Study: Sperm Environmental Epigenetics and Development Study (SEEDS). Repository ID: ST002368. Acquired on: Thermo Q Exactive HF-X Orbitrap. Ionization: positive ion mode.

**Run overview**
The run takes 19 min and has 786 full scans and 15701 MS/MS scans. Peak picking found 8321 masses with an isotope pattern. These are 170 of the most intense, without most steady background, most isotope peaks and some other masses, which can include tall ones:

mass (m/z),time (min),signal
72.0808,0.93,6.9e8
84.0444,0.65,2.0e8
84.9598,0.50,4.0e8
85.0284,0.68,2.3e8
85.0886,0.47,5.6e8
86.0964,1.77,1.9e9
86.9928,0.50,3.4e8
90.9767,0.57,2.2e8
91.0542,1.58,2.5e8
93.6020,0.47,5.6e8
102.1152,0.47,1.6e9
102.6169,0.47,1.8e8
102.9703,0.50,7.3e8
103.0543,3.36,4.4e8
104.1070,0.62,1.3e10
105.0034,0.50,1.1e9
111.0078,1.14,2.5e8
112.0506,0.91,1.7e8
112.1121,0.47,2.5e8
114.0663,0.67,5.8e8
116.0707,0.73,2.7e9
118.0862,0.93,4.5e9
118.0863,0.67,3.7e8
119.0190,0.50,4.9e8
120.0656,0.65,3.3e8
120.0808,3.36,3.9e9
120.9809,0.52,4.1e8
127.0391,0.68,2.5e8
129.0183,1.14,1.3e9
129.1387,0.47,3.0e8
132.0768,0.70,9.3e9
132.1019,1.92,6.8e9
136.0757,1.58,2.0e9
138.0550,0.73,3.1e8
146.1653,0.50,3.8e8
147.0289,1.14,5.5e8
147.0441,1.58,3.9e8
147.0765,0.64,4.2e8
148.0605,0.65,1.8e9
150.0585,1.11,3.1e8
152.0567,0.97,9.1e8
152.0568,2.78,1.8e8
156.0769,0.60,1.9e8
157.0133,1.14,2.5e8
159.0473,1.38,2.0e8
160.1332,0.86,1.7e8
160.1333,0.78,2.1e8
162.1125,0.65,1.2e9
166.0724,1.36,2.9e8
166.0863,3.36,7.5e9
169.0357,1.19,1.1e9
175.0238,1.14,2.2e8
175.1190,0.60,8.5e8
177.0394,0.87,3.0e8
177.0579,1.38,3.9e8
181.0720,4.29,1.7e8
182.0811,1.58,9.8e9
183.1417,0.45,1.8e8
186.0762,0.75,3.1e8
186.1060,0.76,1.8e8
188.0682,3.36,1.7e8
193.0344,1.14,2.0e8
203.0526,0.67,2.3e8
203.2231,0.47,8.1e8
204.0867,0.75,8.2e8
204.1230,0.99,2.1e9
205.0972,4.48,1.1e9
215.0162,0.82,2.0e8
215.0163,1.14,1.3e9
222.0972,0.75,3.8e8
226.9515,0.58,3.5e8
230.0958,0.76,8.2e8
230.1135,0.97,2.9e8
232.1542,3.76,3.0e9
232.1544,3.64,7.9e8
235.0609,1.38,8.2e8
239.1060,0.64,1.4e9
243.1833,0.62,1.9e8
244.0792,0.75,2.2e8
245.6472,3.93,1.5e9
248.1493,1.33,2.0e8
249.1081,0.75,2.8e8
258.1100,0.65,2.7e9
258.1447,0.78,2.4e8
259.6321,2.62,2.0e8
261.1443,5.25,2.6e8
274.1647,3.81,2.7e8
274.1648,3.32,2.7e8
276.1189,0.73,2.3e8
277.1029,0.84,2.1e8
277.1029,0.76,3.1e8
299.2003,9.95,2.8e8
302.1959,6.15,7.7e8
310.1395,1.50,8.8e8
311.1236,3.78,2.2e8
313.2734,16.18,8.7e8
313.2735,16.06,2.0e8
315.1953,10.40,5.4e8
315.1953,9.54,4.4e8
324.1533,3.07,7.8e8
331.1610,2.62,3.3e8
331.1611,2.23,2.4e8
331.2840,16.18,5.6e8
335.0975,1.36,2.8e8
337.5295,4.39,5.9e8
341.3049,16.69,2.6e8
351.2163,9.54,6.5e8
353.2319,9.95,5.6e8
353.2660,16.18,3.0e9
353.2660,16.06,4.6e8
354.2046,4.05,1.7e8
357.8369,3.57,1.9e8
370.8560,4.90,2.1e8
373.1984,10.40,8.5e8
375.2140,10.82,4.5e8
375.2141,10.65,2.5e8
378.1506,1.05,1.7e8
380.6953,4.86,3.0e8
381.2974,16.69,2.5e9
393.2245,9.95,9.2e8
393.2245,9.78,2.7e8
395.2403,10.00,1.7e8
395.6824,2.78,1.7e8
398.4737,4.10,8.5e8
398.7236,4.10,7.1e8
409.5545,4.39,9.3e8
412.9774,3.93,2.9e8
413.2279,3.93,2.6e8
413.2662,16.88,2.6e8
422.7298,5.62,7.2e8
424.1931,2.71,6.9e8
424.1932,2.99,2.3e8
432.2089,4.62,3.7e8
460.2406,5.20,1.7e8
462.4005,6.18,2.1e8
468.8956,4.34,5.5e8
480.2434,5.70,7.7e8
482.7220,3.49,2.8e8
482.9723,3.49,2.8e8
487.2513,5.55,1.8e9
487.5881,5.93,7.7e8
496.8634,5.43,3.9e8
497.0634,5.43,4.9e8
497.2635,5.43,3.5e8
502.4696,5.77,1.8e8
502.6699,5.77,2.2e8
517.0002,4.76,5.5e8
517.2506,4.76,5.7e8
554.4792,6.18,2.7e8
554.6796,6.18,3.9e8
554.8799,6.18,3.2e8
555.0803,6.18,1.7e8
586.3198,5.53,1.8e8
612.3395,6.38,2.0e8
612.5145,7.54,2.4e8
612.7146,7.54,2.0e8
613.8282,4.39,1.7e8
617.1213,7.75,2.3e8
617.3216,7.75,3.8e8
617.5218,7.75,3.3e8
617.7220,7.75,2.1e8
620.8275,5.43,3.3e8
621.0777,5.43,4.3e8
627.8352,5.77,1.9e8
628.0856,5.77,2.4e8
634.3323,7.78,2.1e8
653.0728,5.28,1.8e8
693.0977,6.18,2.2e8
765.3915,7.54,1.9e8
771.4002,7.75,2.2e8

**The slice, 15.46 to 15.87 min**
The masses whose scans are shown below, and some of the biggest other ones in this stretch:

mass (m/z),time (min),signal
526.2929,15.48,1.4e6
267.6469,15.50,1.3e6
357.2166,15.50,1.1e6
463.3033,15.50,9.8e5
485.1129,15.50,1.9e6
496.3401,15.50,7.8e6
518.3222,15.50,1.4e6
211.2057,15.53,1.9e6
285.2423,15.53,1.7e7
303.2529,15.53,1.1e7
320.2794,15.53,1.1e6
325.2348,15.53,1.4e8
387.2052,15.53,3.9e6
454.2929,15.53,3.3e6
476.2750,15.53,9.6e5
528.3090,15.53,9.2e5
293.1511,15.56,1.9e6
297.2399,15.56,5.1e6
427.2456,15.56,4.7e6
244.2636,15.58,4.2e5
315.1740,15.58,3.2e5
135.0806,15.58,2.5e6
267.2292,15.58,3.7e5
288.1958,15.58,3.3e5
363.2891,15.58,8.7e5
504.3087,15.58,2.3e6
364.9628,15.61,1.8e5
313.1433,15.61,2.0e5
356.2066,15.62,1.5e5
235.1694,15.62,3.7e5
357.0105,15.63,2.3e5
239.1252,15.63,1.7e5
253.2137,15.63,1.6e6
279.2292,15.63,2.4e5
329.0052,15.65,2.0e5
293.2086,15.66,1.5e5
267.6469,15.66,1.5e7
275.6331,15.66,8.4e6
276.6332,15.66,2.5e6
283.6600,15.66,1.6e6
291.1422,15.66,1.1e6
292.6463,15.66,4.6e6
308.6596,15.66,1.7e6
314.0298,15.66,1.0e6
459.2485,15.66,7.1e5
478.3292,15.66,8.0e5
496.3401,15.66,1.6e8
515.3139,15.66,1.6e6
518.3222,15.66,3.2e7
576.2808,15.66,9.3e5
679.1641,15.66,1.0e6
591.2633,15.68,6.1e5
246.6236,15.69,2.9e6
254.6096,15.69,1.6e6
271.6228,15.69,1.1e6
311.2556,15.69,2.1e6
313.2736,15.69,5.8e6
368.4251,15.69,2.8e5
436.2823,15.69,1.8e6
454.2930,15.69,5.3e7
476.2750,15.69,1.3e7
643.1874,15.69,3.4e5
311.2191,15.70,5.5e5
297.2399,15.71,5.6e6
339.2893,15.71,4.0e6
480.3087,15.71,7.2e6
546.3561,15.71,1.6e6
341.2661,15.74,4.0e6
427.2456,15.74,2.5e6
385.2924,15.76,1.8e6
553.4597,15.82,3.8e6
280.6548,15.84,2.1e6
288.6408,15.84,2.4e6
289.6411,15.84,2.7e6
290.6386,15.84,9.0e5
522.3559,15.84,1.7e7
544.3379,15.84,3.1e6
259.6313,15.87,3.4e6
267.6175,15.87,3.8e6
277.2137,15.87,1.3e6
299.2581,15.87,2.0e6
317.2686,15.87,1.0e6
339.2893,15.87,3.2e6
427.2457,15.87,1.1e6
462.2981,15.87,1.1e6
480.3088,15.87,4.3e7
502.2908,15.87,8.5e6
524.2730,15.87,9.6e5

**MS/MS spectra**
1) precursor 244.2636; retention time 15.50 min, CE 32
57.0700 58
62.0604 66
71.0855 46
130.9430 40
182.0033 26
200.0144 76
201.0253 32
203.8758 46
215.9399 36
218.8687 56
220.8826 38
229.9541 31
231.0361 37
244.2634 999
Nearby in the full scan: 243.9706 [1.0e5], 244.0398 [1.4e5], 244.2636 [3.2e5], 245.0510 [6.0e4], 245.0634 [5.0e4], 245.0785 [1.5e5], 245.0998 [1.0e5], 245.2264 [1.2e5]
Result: Ion C15H34NO+, likely [M+H]+ of C15H33NO; structure open. The spectrum may be mixed.

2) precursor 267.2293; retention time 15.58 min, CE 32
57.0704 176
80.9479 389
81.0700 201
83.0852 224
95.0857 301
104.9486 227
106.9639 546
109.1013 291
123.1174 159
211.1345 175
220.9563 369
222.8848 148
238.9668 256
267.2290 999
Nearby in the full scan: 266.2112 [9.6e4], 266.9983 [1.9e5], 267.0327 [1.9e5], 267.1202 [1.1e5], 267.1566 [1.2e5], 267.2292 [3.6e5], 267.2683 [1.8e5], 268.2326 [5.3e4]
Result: By mass alone: 57.0704 C4H9+. Formula: undetermined. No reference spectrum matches. The spectrum may be mixed.

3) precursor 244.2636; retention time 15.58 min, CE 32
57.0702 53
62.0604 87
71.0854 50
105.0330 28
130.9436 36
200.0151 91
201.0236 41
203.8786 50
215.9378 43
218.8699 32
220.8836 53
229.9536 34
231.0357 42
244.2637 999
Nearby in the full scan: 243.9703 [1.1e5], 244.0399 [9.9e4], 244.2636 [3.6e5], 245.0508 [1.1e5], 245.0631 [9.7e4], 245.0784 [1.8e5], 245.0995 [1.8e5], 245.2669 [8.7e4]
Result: Ion C15H34NO+, likely [M+H]+ of C15H33NO; structure open. The spectrum may be mixed.

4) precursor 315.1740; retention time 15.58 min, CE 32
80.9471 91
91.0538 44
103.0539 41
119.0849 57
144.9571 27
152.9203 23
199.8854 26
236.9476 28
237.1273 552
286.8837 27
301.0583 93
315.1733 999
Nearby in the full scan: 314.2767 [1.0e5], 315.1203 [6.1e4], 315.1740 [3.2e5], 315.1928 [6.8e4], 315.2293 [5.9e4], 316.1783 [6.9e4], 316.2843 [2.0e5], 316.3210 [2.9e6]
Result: Mass differences fit C6H6 to 237.1273. Ranked ion formulas (unconfirmed): C23H23O+, score 0.72. Under C23H23O+: assigned ions: 237.1273 C17H17O+, 119.0849 C9H11+, 103.0539 C8H7+, 91.0538 C7H7+. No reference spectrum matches.

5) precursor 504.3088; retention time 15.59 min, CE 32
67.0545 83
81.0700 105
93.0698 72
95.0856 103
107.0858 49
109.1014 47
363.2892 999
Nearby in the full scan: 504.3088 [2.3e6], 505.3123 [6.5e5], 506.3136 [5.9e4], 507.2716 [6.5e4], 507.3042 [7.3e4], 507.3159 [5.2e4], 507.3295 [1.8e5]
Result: Lipid: LPE 20:3 (C25H46NO7P, [M+H]+).
Peaks:
- 67.0545: C5H7+
- 81.0700: C6H9+
- 93.0698: C7H9+
- 95.0856: C7H11+
- 107.0858: C8H11+
- 109.1014: C8H13+
- 363.2892: C23H39O3+ (C2H8NO4P lost)

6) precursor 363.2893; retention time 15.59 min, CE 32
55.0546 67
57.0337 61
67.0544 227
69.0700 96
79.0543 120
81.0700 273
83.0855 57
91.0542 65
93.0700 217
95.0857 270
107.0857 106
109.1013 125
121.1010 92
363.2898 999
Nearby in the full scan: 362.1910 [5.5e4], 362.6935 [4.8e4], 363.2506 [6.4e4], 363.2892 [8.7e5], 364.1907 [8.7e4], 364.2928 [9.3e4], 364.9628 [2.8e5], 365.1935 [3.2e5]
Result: Comes out with scan 5, which has this ion among its fragments, so it may be a piece broken off in the ion source. Going by this scan only: The ion is C23H39O3+.
Peaks:
- 55.0546: C4H7+
- 57.0337: C3H5O+
- 67.0544: C5H7+
- 69.0700: C5H9+
- 79.0543: C6H7+
- 81.0700: C6H9+
- 83.0855: C6H11+
- 91.0542: C7H7+
- 93.0700: C7H9+
- 95.0857: C7H11+
- 107.0857: C8H11+
- 109.1013: C8H13+
- 121.1010: C9H13+
- 363.2898: C23H39O3+ precursor

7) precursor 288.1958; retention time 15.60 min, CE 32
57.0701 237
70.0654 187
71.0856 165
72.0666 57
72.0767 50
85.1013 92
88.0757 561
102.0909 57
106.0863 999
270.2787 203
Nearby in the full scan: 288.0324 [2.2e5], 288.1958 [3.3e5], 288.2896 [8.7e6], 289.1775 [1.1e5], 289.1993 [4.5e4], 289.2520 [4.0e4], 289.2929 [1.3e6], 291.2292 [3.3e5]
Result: The ion is C18H26NO2+.
Peaks:
- 57.0701: C4H9+
- 71.0856: C5H11+
- 85.1013: C6H13+

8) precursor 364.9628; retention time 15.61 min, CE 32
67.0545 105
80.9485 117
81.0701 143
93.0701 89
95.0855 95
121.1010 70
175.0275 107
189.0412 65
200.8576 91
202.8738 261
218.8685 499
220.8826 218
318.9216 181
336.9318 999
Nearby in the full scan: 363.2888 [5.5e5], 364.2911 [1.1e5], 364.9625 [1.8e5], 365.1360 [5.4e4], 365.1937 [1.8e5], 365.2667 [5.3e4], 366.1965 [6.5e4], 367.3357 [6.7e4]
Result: Reads as inorganic or metal-containing ion. This scan alone may not settle the call. The spectrum may be mixed.

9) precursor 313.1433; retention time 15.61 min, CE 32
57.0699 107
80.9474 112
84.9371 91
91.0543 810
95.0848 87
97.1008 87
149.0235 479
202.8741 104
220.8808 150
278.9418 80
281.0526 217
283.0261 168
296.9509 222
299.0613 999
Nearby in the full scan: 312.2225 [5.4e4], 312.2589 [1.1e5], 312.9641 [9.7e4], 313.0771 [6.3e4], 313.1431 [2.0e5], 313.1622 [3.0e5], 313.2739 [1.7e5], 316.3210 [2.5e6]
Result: By mass alone: 97.1008 C7H13+, 91.0543 C7H7+, 57.0699 C4H9+. Formula: undetermined. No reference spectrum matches. The spectrum may be mixed.

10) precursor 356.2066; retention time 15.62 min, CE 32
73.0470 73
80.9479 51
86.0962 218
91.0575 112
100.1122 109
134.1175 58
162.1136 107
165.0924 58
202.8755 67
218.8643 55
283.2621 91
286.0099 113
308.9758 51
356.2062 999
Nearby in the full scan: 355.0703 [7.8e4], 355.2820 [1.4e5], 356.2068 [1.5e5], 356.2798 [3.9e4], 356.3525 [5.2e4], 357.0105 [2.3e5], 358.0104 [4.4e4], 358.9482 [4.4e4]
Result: By mass alone: 134.1175 C6H16NO2+, 100.1122 C6H14N+, 86.0962 C5H12N+. Formula: undetermined. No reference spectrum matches.

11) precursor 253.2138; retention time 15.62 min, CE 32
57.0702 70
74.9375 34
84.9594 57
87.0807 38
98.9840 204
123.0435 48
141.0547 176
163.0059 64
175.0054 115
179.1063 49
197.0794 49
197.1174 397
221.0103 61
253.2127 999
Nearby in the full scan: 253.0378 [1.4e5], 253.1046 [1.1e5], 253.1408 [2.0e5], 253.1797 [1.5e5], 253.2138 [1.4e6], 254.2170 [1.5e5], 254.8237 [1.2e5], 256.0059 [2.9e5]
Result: By mass alone: 87.0807 C5H11O+, 57.0702 C4H9+. Formula: undetermined. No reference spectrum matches.

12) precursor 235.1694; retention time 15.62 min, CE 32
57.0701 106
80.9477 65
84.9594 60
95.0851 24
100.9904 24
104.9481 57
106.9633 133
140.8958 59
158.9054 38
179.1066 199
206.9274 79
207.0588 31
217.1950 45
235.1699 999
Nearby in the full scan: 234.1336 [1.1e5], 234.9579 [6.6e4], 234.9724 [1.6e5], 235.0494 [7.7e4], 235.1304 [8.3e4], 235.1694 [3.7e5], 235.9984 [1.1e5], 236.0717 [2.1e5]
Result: [M+H]+ of C15H22O2; a weak lead is 3,5-Ditert-butyl-4-hydroxybenzaldehyde, CC(C)(C)c1cc(C=O)cc(C(C)(C)C)c1O or something close to it. The spectrum may be mixed.

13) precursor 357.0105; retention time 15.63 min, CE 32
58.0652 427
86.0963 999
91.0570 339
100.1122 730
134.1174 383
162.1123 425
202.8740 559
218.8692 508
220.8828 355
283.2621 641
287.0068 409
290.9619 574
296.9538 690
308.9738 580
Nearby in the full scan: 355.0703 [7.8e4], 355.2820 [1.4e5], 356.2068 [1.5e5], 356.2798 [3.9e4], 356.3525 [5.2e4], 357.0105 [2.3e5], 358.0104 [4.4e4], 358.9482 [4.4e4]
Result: Reads as inorganic or metal-containing ion.

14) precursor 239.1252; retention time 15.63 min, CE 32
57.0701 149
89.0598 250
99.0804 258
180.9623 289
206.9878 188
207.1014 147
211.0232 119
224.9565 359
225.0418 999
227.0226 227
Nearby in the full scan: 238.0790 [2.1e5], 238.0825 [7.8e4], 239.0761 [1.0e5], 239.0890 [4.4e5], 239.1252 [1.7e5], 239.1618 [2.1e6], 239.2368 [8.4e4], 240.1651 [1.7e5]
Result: Reads as metal adduct ion. The spectrum may be mixed.

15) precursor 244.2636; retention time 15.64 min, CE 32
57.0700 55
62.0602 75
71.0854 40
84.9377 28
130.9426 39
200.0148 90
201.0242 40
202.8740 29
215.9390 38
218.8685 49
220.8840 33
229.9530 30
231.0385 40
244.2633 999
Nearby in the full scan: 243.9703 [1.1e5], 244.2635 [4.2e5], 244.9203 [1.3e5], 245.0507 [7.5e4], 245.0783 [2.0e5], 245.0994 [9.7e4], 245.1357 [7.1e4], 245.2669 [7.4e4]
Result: Ion C15H34NO+, likely [M+H]+ of C15H33NO; structure open.

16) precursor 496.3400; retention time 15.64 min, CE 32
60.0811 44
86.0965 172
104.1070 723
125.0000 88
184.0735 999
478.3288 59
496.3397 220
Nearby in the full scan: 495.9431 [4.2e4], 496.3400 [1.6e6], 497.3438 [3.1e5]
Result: [M+H]+ of LPC 16:0, C24H50NO7P (rule-based lipid annotation).
Peaks:
- 60.0811: C3H10N+
- 86.0965: C5H12N+
- 104.1070: C5H14NO+
- 125.0000: C2H6O4P+
- 184.0735: C5H15NO4P+
- 478.3288: C24H49NO6P+ (H2O lost)
- 496.3397: C24H51NO7P+ precursor

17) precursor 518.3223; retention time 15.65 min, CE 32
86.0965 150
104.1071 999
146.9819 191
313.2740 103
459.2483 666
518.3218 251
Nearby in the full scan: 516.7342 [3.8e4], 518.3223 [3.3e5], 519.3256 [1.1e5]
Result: Appears at about the same time as scan 16, and together they fit one molecule, C24H50NO7P, as [M+H]+ there and [M+Na]+ here. LPC 16:0, C24H50NO7P, [M+Na]+ (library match). Branching and the place of the chain on the backbone are not determined. Class: lysophosphatidylcholine.
Peaks:
- 86.0965: C5H12N+
- 104.1071: C5H14NO+
- 146.9819: C2H5NaO4P+
- 313.2740: C19H37O3+
- 459.2483: C21H41NaO7P+ (C3H9N lost)
- 518.3218: C24H50NNaO7P+ precursor

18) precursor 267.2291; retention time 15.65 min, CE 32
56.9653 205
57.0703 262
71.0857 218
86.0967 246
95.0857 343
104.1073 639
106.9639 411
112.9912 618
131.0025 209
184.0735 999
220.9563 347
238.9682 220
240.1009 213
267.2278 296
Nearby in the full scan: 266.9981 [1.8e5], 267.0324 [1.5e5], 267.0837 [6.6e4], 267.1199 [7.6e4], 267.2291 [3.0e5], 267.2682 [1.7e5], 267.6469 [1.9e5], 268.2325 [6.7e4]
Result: By mass alone: 104.1073 C5H14NO+, 71.0857 C5H11+, 57.0703 C4H9+. Formula: undetermined. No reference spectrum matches. The spectrum may be mixed.

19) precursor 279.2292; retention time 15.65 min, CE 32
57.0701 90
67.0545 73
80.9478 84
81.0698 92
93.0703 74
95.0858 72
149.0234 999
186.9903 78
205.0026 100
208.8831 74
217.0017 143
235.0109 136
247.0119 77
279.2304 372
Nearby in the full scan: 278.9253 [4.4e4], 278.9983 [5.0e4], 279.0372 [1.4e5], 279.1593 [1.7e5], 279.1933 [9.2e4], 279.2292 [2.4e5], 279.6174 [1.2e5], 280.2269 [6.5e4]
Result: By mass alone: 67.0545 C5H7+, 57.0701 C4H9+. Formula: undetermined. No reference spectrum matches. The spectrum may be mixed.

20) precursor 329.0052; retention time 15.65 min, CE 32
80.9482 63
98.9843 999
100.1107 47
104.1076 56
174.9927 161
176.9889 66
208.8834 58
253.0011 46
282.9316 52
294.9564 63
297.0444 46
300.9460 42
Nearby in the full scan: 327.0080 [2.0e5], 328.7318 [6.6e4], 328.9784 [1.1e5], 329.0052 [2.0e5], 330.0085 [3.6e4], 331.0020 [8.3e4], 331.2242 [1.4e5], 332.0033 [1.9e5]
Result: Reads as inorganic or metal-containing ion.

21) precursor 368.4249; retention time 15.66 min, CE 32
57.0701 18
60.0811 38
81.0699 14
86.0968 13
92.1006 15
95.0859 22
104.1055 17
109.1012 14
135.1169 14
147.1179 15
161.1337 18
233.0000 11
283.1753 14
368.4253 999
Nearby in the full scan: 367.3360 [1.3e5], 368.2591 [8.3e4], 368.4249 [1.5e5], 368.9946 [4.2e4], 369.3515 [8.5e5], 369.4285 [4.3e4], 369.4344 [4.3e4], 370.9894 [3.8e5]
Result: Ion formula probably C25H54N+.

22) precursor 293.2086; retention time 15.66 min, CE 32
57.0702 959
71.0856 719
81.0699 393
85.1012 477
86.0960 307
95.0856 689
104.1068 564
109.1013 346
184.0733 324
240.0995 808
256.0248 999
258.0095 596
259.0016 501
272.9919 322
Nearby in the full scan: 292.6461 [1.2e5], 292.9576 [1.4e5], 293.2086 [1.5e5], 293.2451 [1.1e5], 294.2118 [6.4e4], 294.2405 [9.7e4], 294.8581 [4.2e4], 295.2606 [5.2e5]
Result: By mass alone: 109.1013 C8H13+, 104.1068 C5H14NO+, 95.0856 C7H11+, 86.0960 C5H12N+, 85.1012 C6H13+, 81.0699 C6H9+, 71.0856 C5H11+, 57.0702 C4H9+. Formula: undetermined. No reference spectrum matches. The spectrum may be mixed.

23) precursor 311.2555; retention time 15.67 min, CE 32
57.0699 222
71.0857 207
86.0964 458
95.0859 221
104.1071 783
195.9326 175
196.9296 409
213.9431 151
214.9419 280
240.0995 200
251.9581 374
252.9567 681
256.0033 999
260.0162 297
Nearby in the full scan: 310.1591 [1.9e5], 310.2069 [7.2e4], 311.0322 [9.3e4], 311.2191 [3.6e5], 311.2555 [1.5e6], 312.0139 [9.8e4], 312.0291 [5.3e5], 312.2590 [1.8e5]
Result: By mass alone: 104.1071 C5H14NO+, 95.0859 C7H11+, 86.0964 C5H12N+, 71.0857 C5H11+, 57.0699 C4H9+. Formula: undetermined. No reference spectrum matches.

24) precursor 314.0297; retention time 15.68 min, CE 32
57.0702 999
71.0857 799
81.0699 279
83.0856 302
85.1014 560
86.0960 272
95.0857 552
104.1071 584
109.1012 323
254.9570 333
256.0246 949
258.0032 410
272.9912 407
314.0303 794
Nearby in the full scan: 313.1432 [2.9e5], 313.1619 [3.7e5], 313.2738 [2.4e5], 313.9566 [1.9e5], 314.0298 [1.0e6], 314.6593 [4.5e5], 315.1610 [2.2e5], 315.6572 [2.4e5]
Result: Mass differences fit C3H9N to 254.9570. By mass alone: 109.1012 C8H13+, 104.1071 C5H14NO+, 95.0857 C7H11+, 86.0960 C5H12N+, 85.1014 C6H13+, 83.0856 C6H11+, 81.0699 C6H9+, 71.0857 C5H11+, 57.0702 C4H9+. Ranked ion formulas (unconfirmed): C10H13NNaO7S+, score 0.10; C8H14ClN3O6P+, score 0.09. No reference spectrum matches.

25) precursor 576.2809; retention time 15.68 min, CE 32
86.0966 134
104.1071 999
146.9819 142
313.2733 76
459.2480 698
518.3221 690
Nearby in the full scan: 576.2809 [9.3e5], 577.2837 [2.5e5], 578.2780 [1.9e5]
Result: By mass alone: 104.1071 C5H14NO+, 86.0966 C5H12N+. Formula: undetermined. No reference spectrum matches.

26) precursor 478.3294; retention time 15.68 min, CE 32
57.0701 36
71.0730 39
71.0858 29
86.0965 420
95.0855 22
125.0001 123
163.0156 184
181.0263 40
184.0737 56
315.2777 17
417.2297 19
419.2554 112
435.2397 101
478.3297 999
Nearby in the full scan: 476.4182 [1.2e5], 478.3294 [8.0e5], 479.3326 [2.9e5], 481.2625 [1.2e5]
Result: Comes out with scan 16, and the two masses fit one molecule, C24H50NO7P, as [M+H]+ there and [M+H-H2O]+ here. Probably LPC 16:0, C24H50NO7P, as [M+H-H2O]+.
Peaks:
- 57.0701: C4H9+
- 71.0858: C5H11+
- 86.0965: C5H12N+
- 95.0855: C7H11+
- 125.0001: C2H6O4P+
- 163.0156: C5H8O4P+
- 181.0263: C5H10O5P+
- 184.0737: C5H15NO4P+
- 419.2554: C21H40O6P+ (C3H9N lost)
- 478.3297: C24H49NO6P+ precursor

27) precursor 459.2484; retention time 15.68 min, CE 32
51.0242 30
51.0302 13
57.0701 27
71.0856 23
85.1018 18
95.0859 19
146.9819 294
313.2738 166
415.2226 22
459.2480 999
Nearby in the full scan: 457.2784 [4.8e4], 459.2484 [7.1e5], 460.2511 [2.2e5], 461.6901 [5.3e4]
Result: Ion formula probably C21H41NaO7P+. Likely class: Glycerophospholipids.
Peaks:
- 57.0701: C4H9+
- 71.0856: C5H11+
- 85.1018: C6H13+
- 95.0859: C7H11+
- 146.9819: C2H5NaO4P+
- 313.2738: C19H37O3+ (C2H4NaO4P lost)
- 415.2226: C19H37NaO6P+ (C2H4O lost)
- 459.2480: C21H41NaO7P+ precursor
Chance of each structure for C21H41O7P [M+Na]+:
- 0.12 CCCCCCCCCCCCCCCC(=O)OCC(O)COP1(=O)OCCO1 (in silico)
- 0.88 not listed

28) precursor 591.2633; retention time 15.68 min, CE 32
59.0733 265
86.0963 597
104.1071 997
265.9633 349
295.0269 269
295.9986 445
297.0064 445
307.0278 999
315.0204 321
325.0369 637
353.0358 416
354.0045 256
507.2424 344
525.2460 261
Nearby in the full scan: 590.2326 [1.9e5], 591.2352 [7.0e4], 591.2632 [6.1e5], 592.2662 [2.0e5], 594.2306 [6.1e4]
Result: By mass alone: 104.1071 C5H14NO+, 86.0963 C5H12N+. Formula: undetermined. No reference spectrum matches.

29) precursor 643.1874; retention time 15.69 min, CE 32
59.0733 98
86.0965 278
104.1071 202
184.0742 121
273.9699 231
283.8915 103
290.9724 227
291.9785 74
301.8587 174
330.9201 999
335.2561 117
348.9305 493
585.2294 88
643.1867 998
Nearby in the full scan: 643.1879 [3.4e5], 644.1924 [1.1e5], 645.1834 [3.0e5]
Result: By mass alone: 104.1071 C5H14NO+, 86.0965 C5H12N+. Formula: undetermined. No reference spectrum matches.

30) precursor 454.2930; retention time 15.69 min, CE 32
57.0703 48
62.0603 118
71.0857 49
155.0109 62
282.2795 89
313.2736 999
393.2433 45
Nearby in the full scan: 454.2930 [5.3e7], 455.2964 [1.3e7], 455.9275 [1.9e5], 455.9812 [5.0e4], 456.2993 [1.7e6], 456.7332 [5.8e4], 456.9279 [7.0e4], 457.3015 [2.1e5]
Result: Level 3: LPE 16:0 | C21H44NO7P | [M+H]+.
Peaks:
- 57.0703: C4H9+
- 62.0603: C2H8NO+
- 71.0857: C5H11+
- 155.0109: C3H8O5P+
- 282.2795: C18H36NO+ (C3H9O6P lost)
- 313.2736: C19H37O3+ (C2H8NO4P lost)

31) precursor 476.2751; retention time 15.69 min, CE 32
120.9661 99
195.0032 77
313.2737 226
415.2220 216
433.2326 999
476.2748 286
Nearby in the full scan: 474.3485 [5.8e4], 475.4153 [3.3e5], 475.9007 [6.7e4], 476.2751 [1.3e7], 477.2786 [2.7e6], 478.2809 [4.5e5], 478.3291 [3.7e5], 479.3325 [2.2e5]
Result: Comes out with scan 30, and together they fit one molecule, C21H44NO7P, as [M+H]+ there and [M+Na]+ here. LPE 16:0, C21H44NO7P, [M+Na]+ (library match). Branching and the place of the chain on the backbone are not determined. Class: lysophosphatidylethanolamine.
Peaks:
- 195.0032: C3H9NaO6P+
- 313.2737: C19H37O3+ (C2H7NNaO4P lost)
- 415.2220: C19H37NaO6P+ (C2H7NO lost)
- 433.2326: C19H39NaO7P+ (C2H5N lost)
- 476.2748: C21H44NNaO7P+ precursor

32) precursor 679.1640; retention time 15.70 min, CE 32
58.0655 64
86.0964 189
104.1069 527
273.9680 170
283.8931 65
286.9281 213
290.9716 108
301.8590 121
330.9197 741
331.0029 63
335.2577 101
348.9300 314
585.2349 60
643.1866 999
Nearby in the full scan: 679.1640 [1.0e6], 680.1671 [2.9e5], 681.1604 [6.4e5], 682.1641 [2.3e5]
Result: Mass differences fit HCl to 643.1866. By mass alone: 104.1069 C5H14NO+, 86.0964 C5H12N+, 58.0655 C3H8N+. Formula: undetermined. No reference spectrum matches.

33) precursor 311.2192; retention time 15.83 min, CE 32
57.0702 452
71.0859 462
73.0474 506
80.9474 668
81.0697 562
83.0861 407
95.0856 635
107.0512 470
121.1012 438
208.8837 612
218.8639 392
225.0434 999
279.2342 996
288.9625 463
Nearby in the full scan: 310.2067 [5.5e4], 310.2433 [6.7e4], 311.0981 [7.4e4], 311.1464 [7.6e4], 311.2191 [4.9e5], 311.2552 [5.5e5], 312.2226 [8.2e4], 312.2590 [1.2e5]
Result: Reads as siloxane background ion. This scan alone may not settle the call. The spectrum may be mixed.

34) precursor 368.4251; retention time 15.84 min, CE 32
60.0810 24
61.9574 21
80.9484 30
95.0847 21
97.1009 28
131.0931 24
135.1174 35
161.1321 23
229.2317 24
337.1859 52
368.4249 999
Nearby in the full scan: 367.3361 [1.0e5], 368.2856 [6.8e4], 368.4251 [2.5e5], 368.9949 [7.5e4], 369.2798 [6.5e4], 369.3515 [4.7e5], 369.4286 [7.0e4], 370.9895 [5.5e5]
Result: The ion is C25H54N+. This scan alone may not settle the call.

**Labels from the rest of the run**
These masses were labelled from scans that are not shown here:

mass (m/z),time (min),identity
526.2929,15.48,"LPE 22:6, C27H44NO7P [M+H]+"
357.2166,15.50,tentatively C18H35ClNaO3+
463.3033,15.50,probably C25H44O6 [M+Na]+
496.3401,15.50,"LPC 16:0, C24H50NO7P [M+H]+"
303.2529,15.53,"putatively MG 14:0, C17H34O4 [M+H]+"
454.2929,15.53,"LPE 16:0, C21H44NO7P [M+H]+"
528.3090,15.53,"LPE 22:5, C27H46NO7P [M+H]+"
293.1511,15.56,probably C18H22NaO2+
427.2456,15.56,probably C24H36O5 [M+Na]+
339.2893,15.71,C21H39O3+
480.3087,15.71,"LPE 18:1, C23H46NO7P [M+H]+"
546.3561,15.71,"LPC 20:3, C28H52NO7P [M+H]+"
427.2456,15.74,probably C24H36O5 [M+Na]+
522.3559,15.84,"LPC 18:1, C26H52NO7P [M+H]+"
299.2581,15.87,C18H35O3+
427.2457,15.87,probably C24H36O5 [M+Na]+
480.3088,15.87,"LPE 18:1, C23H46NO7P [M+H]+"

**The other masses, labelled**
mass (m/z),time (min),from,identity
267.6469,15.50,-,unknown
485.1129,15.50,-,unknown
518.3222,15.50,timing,probably [M+Na]+ of the molecule that gives 496.3401 (LPC 16:0)
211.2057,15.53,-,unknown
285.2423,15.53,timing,probably [M+H-H2O]+ of the molecule that gives 303.2529 (putatively MG 14:0)
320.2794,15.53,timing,probably [M+NH4]+ of the molecule that gives 303.2529 (putatively MG 14:0)
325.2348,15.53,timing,probably [M+Na]+ of the molecule that gives 303.2529 (putatively MG 14:0)
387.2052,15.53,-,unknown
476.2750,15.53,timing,probably [M+Na]+ of the molecule that gives 454.2929 (LPE 16:0)
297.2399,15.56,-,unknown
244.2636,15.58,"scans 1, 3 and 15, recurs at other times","probably C15H33NO [M+H]+ (the spectrum may be mixed) (perhaps background, or a peak's tail)"
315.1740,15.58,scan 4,unknown
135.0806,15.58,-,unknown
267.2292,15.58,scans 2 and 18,unknown
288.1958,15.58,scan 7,C18H26NO2+
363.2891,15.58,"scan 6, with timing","C23H39O3+, probably an in-source fragment of the molecule that gives 504.3087 (LPE 20:3)"
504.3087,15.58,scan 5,"LPE 20:3, C25H46NO7P [M+H]+"
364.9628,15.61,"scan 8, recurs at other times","probably an inorganic or metal-containing ion (perhaps background, or a peak's tail)"
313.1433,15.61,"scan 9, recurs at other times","unknown (perhaps background, or a peak's tail)"
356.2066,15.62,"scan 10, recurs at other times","unknown (perhaps background, or a peak's tail)"
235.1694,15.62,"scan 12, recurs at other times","tentatively 3,5-Ditert-butyl-4-hydroxybenzaldehyde or an isomer, C15H22O2 [M+H]+ (the spectrum may be mixed), usually a lab contaminant (perhaps background, or a peak's tail)"
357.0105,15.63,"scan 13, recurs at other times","probably an inorganic or metal-containing ion (perhaps background, or a peak's tail)"
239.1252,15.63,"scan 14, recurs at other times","probably a metal adduct ion (perhaps background, or a peak's tail)"
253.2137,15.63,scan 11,unknown
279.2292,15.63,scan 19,unknown
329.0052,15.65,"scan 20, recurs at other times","probably an inorganic or metal-containing ion (perhaps background, or a peak's tail)"
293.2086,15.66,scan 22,unknown
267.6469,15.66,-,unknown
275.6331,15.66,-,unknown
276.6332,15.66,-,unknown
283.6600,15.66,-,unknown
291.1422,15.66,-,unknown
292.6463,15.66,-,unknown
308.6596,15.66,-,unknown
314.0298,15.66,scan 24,unknown
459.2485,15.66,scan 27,tentatively C21H41NaO7P+
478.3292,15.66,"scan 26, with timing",probably [M+H-H2O]+ of the molecule that gives 496.3401 (LPC 16:0)
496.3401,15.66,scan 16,"LPC 16:0, C24H50NO7P [M+H]+"
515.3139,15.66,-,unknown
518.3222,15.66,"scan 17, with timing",probably [M+Na]+ of the molecule that gives 496.3401 (LPC 16:0)
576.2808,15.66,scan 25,unknown
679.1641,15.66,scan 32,unknown
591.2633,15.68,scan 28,unknown
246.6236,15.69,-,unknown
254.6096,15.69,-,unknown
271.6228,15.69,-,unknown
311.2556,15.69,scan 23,unknown
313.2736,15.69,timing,probably an in-source fragment of the molecule that gives 454.2930 (LPE 16:0)
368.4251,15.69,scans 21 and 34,tentatively C25H54N+
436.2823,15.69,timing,probably [M+H-H2O]+ of the molecule that gives 454.2930 (LPE 16:0)
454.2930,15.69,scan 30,"LPE 16:0, C21H44NO7P [M+H]+"
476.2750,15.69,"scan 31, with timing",probably [M+Na]+ of the molecule that gives 454.2930 (LPE 16:0)
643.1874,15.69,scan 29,unknown
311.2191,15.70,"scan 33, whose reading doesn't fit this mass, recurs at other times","unknown (perhaps background, or a peak's tail)"
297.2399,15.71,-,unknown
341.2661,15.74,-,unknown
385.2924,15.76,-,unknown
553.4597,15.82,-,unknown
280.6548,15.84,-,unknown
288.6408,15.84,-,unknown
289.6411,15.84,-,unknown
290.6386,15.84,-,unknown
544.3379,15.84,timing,probably [M+Na]+ of the molecule that gives 522.3559 (LPC 18:1)
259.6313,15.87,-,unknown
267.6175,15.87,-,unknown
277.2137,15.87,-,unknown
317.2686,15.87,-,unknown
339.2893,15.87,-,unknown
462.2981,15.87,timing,probably [M+H-H2O]+ of the molecule that gives 480.3088 (LPE 18:1)
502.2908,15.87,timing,probably [M+Na]+ of the molecule that gives 480.3088 (LPE 18:1)
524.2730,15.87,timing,probably [M+2Na-H]+ of the molecule that gives 480.3088 (LPE 18:1)

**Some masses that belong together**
- At 15.50 min, 2 masses probably come from one molecule, LPC 16:0 (C24H50NO7P): 496.3401 [M+H]+ and 518.3222 [M+Na]+.
- At 15.53 min, 4 masses probably come from one molecule, putatively MG 14:0 (C17H34O4): 303.2529 [M+H]+, 325.2348 [M+Na]+, 320.2794 [M+NH4]+ and 285.2423 [M+H-H2O]+.
- At 15.53 min, 2 masses probably come from one molecule, LPE 16:0 (C21H44NO7P): 454.2929 [M+H]+ and 476.2750 [M+Na]+.
- At 15.58 min, 2 masses probably come from one molecule, LPE 20:3 (C25H46NO7P): 504.3087 [M+H]+ and 363.2891 fragment.
- At 15.66 min, 3 masses probably come from one molecule, LPC 16:0 (C24H50NO7P): 496.3401 [M+H]+, 518.3222 [M+Na]+ and 478.3292 [M+H-H2O]+.
- At 15.69 min, 4 masses probably come from one molecule, LPE 16:0 (C21H44NO7P): 454.2930 [M+H]+, 476.2750 [M+Na]+, 436.2823 [M+H-H2O]+ and 313.2736 fragment.
- At 15.84 min, 2 masses probably come from one molecule, LPC 18:1 (C26H52NO7P): 522.3559 [M+H]+ and 544.3379 [M+Na]+.
- At 15.87 min, 4 masses probably come from one molecule, LPE 18:1 (C23H46NO7P): 480.3088 [M+H]+, 502.2908 [M+Na]+, 462.2981 [M+H-H2O]+ and 524.2730 [M+2Na-H]+.